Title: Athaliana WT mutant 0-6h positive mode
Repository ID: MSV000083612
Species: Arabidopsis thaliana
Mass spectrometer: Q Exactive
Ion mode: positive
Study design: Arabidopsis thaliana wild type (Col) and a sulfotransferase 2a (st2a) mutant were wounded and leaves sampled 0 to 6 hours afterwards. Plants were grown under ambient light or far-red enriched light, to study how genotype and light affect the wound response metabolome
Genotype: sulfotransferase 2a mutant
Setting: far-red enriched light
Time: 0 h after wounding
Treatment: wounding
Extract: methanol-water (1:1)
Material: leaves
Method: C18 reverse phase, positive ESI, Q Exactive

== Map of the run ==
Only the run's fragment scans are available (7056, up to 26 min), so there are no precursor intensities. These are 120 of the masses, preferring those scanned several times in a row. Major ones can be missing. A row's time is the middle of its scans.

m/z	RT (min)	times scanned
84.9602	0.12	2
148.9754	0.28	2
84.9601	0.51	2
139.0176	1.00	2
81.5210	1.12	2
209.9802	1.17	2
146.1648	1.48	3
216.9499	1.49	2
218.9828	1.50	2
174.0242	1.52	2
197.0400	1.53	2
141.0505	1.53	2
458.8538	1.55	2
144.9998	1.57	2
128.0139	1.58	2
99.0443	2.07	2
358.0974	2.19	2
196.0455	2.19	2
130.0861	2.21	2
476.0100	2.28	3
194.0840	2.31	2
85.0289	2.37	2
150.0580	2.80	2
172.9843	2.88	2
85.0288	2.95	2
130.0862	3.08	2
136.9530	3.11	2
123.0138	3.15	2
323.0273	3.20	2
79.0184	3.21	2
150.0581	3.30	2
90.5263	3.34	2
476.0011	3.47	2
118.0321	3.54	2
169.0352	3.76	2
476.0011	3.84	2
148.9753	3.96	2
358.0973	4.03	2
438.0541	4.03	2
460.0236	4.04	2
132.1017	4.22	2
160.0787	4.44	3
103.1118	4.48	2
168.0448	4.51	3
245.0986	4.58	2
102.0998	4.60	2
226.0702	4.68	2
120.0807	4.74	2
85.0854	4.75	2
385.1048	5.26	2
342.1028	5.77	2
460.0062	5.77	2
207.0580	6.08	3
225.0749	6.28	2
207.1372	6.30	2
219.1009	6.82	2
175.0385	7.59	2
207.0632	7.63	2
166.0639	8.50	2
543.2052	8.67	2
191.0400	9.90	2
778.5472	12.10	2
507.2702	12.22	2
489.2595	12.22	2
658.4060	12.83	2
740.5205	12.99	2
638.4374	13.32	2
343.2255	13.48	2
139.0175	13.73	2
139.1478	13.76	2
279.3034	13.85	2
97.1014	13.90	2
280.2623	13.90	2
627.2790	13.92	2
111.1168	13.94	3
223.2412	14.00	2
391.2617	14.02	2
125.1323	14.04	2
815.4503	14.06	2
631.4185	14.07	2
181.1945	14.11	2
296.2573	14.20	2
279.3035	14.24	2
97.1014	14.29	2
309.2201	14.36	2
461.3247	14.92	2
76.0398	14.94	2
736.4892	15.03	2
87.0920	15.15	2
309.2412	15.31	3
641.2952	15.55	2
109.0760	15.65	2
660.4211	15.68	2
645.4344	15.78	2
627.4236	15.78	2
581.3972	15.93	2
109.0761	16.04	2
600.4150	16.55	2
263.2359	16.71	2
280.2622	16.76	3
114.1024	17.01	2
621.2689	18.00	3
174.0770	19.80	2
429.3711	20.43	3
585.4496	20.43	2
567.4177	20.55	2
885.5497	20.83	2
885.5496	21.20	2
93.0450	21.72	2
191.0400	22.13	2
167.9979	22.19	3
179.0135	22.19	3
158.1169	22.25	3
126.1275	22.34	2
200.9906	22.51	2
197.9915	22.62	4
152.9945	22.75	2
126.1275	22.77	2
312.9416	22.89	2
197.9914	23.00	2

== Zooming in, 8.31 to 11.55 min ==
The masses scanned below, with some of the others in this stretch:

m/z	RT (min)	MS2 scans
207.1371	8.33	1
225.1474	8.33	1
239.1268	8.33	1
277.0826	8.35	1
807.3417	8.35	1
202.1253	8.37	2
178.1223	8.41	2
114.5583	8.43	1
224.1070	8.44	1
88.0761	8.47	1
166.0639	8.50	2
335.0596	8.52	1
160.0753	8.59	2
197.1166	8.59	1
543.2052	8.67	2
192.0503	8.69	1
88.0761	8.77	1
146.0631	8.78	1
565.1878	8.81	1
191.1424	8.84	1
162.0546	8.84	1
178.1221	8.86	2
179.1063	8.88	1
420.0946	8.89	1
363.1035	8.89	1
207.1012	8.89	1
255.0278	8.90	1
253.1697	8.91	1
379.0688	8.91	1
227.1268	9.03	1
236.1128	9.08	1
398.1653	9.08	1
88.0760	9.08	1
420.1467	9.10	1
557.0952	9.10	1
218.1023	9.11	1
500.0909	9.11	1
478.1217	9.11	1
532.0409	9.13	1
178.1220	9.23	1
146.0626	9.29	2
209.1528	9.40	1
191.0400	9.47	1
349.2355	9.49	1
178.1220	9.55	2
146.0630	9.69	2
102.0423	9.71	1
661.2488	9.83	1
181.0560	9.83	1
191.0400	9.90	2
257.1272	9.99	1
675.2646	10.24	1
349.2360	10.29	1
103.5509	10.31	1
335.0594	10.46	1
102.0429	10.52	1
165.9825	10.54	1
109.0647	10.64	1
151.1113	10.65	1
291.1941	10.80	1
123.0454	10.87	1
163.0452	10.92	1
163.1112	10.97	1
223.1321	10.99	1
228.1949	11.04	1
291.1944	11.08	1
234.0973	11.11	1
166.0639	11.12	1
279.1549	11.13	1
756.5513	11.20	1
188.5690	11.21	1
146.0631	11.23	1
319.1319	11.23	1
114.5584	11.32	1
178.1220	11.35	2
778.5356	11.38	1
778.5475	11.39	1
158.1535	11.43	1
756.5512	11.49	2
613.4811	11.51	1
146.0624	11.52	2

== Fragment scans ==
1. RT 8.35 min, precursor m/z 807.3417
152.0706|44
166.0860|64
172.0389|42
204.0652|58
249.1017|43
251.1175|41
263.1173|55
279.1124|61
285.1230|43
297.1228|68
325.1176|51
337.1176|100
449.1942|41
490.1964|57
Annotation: [M+H]+ of C41H50N4O13; a weak lead is C=CC1=C(C)C(Cc2[nH]c(C3c4[nH]c(Cc5[nH]c(C=O)c(C)c5CCOC5OC(CO)C(O)C(O)C5O)c(C)c4C(=O)C3C(=O)OC)c(CCC(=O)O)c2C)NC1=O or something close to it. Estimated probability 0.51.
Possible structures for C41H50N4O13 [M+H]+ (probability): 20% C=CC1=C(C)C(Cc2[nH]c(C3c4[nH]c(Cc5[nH]c(C=O)c(C)c5CCOC5OC(CO)C(O)C(O)C5O)c(C)c4C(=O)C3C(=O)OC)c(CCC(=O)O)c2C)NC1=O; 80% other

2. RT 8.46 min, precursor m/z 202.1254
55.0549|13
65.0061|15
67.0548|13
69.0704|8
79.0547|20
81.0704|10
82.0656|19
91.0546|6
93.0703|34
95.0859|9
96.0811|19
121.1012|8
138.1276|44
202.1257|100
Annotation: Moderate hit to 9-methanesulfinylnonanenitrile, CS(=O)CCCCCCCCC#N; C10H19NOS as [M+H]+. The formula is firmer than the structure.

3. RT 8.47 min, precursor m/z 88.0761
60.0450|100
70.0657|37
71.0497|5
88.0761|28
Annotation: Assigned product ions: 71.0497 C4H7O+, 70.0657 C4H8N+, 60.0450 C2H6NO+. C4H10NO+; most likely C4H9NO as [M+H]+. No structure assigned. Estimated probability 0.90.
Possible structures for C4H9NO [M+H]+ (probability): 40% N-ethylacetamide, CCNC(C)=O; 6% 3-methylazetidin-2-ol, CC1CNC1O; 6% 1-methylazetidin-2-ol, CN1CCC1O; 4% 2-methylazetidin-2-ol, CC1(O)CCN1; 44% other

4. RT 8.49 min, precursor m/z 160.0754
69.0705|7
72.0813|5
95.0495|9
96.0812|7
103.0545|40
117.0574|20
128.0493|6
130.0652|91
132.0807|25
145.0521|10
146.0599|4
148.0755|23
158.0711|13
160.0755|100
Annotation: Assigned ions: 130.0652 C9H8N+, 103.0545 C8H7+. Composition C10H10NO+; not identified further. Estimated probability 1.00.

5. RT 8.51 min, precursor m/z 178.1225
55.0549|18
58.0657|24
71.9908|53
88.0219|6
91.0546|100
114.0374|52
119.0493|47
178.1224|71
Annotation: Fragment formulas: 119.0493 C8H7O+, 91.0546 C7H7+, 58.0657 C3H8N+, 55.0549 C4H7+. Composition C11H16NO+; not identified further. Estimated probability 1.00.
Possible structures for C11H16NO [M]+ (probability): 9% trimethyl-(2-oxo-1-phenylethyl)azanium, C[N+](C)(C)C(C=O)c1ccccc1; 9% (4-formylphenyl)methyl-trimethylazanium, C[N+](C)(C)Cc1ccc(C=O)cc1; 7% trimethyl(phenacyl)azanium, C[N+](C)(C)CC(=O)c1ccccc1; 75% other

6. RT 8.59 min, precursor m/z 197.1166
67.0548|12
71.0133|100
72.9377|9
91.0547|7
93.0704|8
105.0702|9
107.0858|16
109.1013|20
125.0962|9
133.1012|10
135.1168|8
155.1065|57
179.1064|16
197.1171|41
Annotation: Peaks explained: 155.1065 C9H15O2+, 71.0133 C3H3O2+. Composition C11H17O3+; not identified further. Estimated probability 0.99.

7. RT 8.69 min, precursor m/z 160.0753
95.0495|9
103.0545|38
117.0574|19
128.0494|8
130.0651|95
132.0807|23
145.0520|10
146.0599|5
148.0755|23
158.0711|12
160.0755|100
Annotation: Peaks explained: 146.0599 C9H8NO+, 132.0807 C9H10N+, 130.0651 C9H8N+, 128.0494 C9H6N+, 103.0545 C8H7+, 95.0495 C6H7O+. Composition C10H10NO+; not identified further. Estimated probability 1.00.

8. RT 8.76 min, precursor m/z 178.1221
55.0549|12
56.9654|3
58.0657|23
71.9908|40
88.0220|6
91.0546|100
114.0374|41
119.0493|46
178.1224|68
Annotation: Assigned ions: 119.0493 C8H7O+, 91.0546 C7H7+, 58.0657 C3H8N+. Composition C11H16NO+; not identified further. Estimated probability 1.00.
Possible structures for C11H16NO [M]+ (probability): 9% trimethyl-(2-oxo-1-phenylethyl)azanium, C[N+](C)(C)C(C=O)c1ccccc1; 9% (4-formylphenyl)methyl-trimethylazanium, C[N+](C)(C)Cc1ccc(C=O)cc1; 7% trimethyl(phenacyl)azanium, C[N+](C)(C)CC(=O)c1ccccc1; 75% other

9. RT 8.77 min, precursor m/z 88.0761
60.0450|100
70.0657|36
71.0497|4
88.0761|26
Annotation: C4H10NO+; most likely C4H9NO as [M+H]+. No structure assigned. Estimated probability 0.90.
Possible structures for C4H9NO [M+H]+ (probability): 40% N-ethylacetamide, CCNC(C)=O; 6% 3-methylazetidin-2-ol, CC1CNC1O; 6% 1-methylazetidin-2-ol, CN1CCC1O; 4% 2-methylazetidin-2-ol, CC1(O)CCN1; 44% other

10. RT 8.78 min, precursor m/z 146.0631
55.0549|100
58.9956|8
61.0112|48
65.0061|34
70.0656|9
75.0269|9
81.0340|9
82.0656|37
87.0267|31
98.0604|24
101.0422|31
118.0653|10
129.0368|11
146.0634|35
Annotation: Composition C6H12NOS+; not identified further. Estimated probability 1.00.

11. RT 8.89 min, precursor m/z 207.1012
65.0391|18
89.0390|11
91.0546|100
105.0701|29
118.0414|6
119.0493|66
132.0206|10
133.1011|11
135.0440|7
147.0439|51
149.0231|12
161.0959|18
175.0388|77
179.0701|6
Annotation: Composition C12H15O3+; not identified further. Estimated probability 1.00.

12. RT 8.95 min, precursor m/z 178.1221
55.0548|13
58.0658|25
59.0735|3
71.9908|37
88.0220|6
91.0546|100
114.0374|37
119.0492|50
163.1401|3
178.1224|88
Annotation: Fragments: 119.0492 C8H7O+, 91.0546 C7H7+. Composition C11H16NO+; not identified further. Estimated probability 1.00.
Possible structures for C11H16NO [M]+ (probability): 9% trimethyl-(2-oxo-1-phenylethyl)azanium, C[N+](C)(C)C(C=O)c1ccccc1; 9% (4-formylphenyl)methyl-trimethylazanium, C[N+](C)(C)Cc1ccc(C=O)cc1; 7% trimethyl(phenacyl)azanium, C[N+](C)(C)CC(=O)c1ccccc1; 75% other

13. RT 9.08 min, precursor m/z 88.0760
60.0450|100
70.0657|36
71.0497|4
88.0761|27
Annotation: Peaks explained: 71.0497 C4H7O+, 70.0657 C4H8N+, 60.0450 C2H6NO+. C4H10NO+; most likely C4H9NO as [M+H]+. No structure assigned. Estimated probability 0.90.
Possible structures for C4H9NO [M+H]+ (probability): 40% N-ethylacetamide, CCNC(C)=O; 6% 3-methylazetidin-2-ol, CC1CNC1O; 6% 1-methylazetidin-2-ol, CN1CCC1O; 4% 2-methylazetidin-2-ol, CC1(O)CCN1; 44% other

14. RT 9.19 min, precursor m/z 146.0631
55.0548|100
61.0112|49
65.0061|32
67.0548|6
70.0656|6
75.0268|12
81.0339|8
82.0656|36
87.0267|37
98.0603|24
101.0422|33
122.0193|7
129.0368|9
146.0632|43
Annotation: Composition C6H12NOS+; not identified further. Estimated probability 1.00.

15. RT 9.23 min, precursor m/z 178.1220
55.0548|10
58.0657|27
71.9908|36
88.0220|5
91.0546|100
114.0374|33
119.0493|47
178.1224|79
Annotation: Composition C11H16NO+; not identified further. Estimated probability 1.00.
Possible structures for C11H16NO [M]+ (probability): 9% trimethyl-(2-oxo-1-phenylethyl)azanium, C[N+](C)(C)C(C=O)c1ccccc1; 9% (4-formylphenyl)methyl-trimethylazanium, C[N+](C)(C)Cc1ccc(C=O)cc1; 7% trimethyl(phenacyl)azanium, C[N+](C)(C)CC(=O)c1ccccc1; 75% other

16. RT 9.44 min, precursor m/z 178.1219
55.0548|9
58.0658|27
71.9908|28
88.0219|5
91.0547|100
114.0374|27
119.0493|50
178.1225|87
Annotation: Assigned product ions: 119.0493 C8H7O+, 91.0547 C7H7+. Composition C11H16NO+; not identified further. Estimated probability 1.00.
Possible structures for C11H16NO [M]+ (probability): 9% trimethyl-(2-oxo-1-phenylethyl)azanium, C[N+](C)(C)C(C=O)c1ccccc1; 9% (4-formylphenyl)methyl-trimethylazanium, C[N+](C)(C)Cc1ccc(C=O)cc1; 7% trimethyl(phenacyl)azanium, C[N+](C)(C)CC(=O)c1ccccc1; 75% other

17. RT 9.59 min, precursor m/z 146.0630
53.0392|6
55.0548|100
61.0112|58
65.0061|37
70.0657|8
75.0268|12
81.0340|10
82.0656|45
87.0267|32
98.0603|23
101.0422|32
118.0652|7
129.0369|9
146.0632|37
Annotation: Peaks explained: 82.0656 C5H8N+, 65.0061 CH5OS+, 61.0112 C2H5S+, 55.0548 C4H7+. Composition C6H12NOS+; not identified further. Estimated probability 1.00.

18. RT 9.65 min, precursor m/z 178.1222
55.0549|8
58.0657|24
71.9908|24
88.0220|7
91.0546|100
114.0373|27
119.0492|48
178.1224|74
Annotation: Assigned ions: 119.0492 C8H7O+, 91.0546 C7H7+, 58.0657 C3H8N+. Composition C11H16NO+; not identified further. Estimated probability 1.00.
Possible structures for C11H16NO [M]+ (probability): 9% trimethyl-(2-oxo-1-phenylethyl)azanium, C[N+](C)(C)C(C=O)c1ccccc1; 9% (4-formylphenyl)methyl-trimethylazanium, C[N+](C)(C)Cc1ccc(C=O)cc1; 7% trimethyl(phenacyl)azanium, C[N+](C)(C)CC(=O)c1ccccc1; 75% other

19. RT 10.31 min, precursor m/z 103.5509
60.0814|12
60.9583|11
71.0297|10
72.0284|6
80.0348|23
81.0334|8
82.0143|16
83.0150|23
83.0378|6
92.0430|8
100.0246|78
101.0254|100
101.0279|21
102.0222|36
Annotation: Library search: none. Formula: undetermined.

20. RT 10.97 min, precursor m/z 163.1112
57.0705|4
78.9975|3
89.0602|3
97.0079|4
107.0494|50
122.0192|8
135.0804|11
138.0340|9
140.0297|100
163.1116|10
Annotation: Fragment formulas: 135.0804 C9H11O+, 107.0494 C7H7O+. C11H15O+; most likely C11H14O as [M+H]+. No structure assigned.

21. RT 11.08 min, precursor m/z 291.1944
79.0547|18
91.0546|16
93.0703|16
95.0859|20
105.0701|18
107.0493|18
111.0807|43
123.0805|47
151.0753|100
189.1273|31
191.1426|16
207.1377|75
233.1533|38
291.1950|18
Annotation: Composition C18H27O3+; not identified further. Estimated probability 0.99.

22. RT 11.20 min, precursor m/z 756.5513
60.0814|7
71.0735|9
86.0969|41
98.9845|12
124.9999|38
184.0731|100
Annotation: [M+H]+ of PC 34:3, C42H78NO8P (rule-based lipid annotation).

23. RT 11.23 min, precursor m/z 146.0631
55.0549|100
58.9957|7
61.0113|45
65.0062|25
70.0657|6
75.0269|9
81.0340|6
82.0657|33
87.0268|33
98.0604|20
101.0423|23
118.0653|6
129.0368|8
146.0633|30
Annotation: Composition C6H12NOS+; not identified further. Estimated probability 1.00. Likely class: Sulfoxides.

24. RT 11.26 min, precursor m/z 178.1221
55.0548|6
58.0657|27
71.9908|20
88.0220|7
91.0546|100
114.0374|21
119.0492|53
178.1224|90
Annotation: Assigned product ions: 119.0492 C8H7O+, 91.0546 C7H7+, 58.0657 C3H8N+, 55.0548 C4H7+. Composition C11H16NO+; not identified further. Estimated probability 1.00.
Possible structures for C11H16NO [M]+ (probability): 9% trimethyl-(2-oxo-1-phenylethyl)azanium, C[N+](C)(C)C(C=O)c1ccccc1; 9% (4-formylphenyl)methyl-trimethylazanium, C[N+](C)(C)Cc1ccc(C=O)cc1; 7% trimethyl(phenacyl)azanium, C[N+](C)(C)CC(=O)c1ccccc1; 75% other

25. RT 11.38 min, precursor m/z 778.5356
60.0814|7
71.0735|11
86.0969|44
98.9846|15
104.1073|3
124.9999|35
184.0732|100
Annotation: Composition C42H78NNaO8P+; not identified further. This ion alone may not settle the call. Estimated probability 0.91.

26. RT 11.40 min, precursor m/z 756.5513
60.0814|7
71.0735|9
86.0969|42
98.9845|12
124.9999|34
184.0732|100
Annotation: Fragments are those of a phosphatidylcholine. Mass fits PC 34:3, C42H78NO8P, as [M+H]+.

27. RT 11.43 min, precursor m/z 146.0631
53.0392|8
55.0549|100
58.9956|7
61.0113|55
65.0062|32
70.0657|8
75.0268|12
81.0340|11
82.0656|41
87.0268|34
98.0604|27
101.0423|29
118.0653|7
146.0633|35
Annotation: Composition C6H12NOS+; not identified further. Estimated probability 1.00.

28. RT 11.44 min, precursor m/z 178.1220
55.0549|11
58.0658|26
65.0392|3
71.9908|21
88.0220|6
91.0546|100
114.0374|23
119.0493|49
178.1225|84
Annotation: Fragments: 119.0493 C8H7O+, 91.0546 C7H7+. Composition C11H16NO+; not identified further. Estimated probability 1.00.
Possible structures for C11H16NO [M]+ (probability): 9% trimethyl-(2-oxo-1-phenylethyl)azanium, C[N+](C)(C)C(C=O)c1ccccc1; 9% (4-formylphenyl)methyl-trimethylazanium, C[N+](C)(C)Cc1ccc(C=O)cc1; 7% trimethyl(phenacyl)azanium, C[N+](C)(C)CC(=O)c1ccccc1; 75% other

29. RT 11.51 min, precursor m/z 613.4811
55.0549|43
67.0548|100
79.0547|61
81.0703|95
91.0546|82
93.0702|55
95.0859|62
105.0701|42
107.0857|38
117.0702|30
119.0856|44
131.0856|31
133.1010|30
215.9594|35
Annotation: C39H65O5+; most likely C39H64O5 as [M+H]+. No structure assigned. Estimated probability 0.97.

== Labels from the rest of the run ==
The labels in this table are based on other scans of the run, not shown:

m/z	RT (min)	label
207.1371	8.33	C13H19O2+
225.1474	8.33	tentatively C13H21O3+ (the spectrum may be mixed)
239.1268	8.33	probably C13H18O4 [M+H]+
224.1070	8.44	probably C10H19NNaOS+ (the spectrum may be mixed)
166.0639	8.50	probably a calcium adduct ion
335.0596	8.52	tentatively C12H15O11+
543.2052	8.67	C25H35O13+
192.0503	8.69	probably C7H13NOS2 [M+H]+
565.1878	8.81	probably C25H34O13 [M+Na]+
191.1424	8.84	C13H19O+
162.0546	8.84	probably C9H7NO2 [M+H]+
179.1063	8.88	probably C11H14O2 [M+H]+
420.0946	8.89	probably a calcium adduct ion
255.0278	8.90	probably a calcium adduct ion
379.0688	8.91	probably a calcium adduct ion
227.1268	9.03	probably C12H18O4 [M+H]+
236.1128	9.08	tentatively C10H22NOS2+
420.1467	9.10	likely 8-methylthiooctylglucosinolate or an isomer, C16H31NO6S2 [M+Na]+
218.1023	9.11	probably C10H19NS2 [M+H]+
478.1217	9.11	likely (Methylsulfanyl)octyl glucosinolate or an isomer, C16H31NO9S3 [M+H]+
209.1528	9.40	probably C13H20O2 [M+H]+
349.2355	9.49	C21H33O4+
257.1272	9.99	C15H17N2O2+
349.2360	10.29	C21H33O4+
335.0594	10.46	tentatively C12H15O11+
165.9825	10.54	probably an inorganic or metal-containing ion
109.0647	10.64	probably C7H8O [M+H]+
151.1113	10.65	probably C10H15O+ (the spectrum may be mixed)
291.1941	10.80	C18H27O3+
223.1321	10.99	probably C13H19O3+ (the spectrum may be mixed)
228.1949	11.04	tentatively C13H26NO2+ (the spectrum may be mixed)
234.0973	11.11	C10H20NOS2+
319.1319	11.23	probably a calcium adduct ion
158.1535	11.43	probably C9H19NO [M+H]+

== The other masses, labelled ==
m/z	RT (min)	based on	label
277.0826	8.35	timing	probably [M+K]+ of the molecule that gives 239.1268 (C13H18O4)
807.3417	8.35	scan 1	tentatively C=CC1=C(C)C(Cc2[nH]c(C3c4[nH]c(Cc5[nH]c(C=O)c(C)c5CCOC5OC(CO)C(O)C(O)C5O)c(C)c4C(=O)C3C(=O)OC)c(CCC(=O)O)c2C)NC1=O or an isomer, C41H50N4O13 [M+H]+
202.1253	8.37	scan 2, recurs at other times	tentatively 9-methanesulfinylnonanenitrile or an isomer, C10H19NOS [M+H]+ (perhaps background, or a peak's tail)
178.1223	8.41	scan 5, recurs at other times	C11H16NO+ (perhaps background, or a peak's tail)
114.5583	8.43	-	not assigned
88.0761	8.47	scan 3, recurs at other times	probably C4H9NO [M+H]+ (perhaps background, or a peak's tail)
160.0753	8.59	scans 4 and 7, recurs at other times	C10H10NO+ (perhaps background, or a peak's tail)
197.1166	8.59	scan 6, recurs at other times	C11H17O3+ (perhaps background, or a peak's tail)
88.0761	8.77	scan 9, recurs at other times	probably C4H9NO [M+H]+ (perhaps background, or a peak's tail)
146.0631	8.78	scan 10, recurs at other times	C6H12NOS+ (perhaps background, or a peak's tail)
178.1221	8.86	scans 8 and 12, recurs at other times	C11H16NO+ (perhaps background, or a peak's tail)
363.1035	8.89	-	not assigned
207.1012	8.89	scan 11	C12H15O3+
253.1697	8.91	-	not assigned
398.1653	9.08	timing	probably [M+H]+ of the molecule that gives 420.1467 (likely 8-methylthiooctylglucosinolate or an isomer)
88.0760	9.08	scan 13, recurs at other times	probably C4H9NO [M+H]+ (perhaps background, or a peak's tail)
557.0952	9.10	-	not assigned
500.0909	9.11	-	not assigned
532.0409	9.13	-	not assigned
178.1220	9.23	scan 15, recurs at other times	C11H16NO+ (perhaps background, or a peak's tail)
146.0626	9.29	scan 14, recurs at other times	C6H12NOS+ (perhaps background, or a peak's tail)
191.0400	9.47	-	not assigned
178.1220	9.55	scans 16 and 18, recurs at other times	C11H16NO+ (perhaps background, or a peak's tail)
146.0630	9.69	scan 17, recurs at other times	C6H12NOS+ (perhaps background, or a peak's tail)
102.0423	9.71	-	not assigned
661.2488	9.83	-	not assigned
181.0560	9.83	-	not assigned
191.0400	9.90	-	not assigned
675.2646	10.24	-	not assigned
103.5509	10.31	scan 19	not assigned
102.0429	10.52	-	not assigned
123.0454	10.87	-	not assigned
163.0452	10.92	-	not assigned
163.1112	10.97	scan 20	probably C11H14O [M+H]+
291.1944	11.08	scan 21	C18H27O3+
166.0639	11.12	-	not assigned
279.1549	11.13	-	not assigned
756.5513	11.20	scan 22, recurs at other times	PC 34:3, C42H78NO8P [M+H]+ (perhaps background, or a peak's tail)
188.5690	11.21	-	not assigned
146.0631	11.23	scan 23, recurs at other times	C6H12NOS+ (perhaps background, or a peak's tail)
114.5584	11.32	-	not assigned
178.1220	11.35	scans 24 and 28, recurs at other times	C11H16NO+ (perhaps background, or a peak's tail)
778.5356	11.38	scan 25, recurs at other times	probably C42H78NNaO8P+ (perhaps background, or a peak's tail)
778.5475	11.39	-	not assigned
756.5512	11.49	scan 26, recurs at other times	PC 34:3, C42H78NO8P [M+H]+ (perhaps background, or a peak's tail)
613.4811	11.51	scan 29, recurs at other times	probably C39H64O5 [M+H]+ (perhaps background, or a peak's tail)
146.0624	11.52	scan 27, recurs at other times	C6H12NOS+ (perhaps background, or a peak's tail)

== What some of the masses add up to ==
- At 8.33 min, 2 masses probably come from one molecule, C13H18O4: 239.1268 [M+H]+ and 277.0826 [M+K]+.
- At 9.10 min, 2 masses probably come from one molecule, likely 8-methylthiooctylglucosinolate or an isomer (C16H31NO6S2): 420.1467 [M+Na]+ and 398.1653 [M+H]+.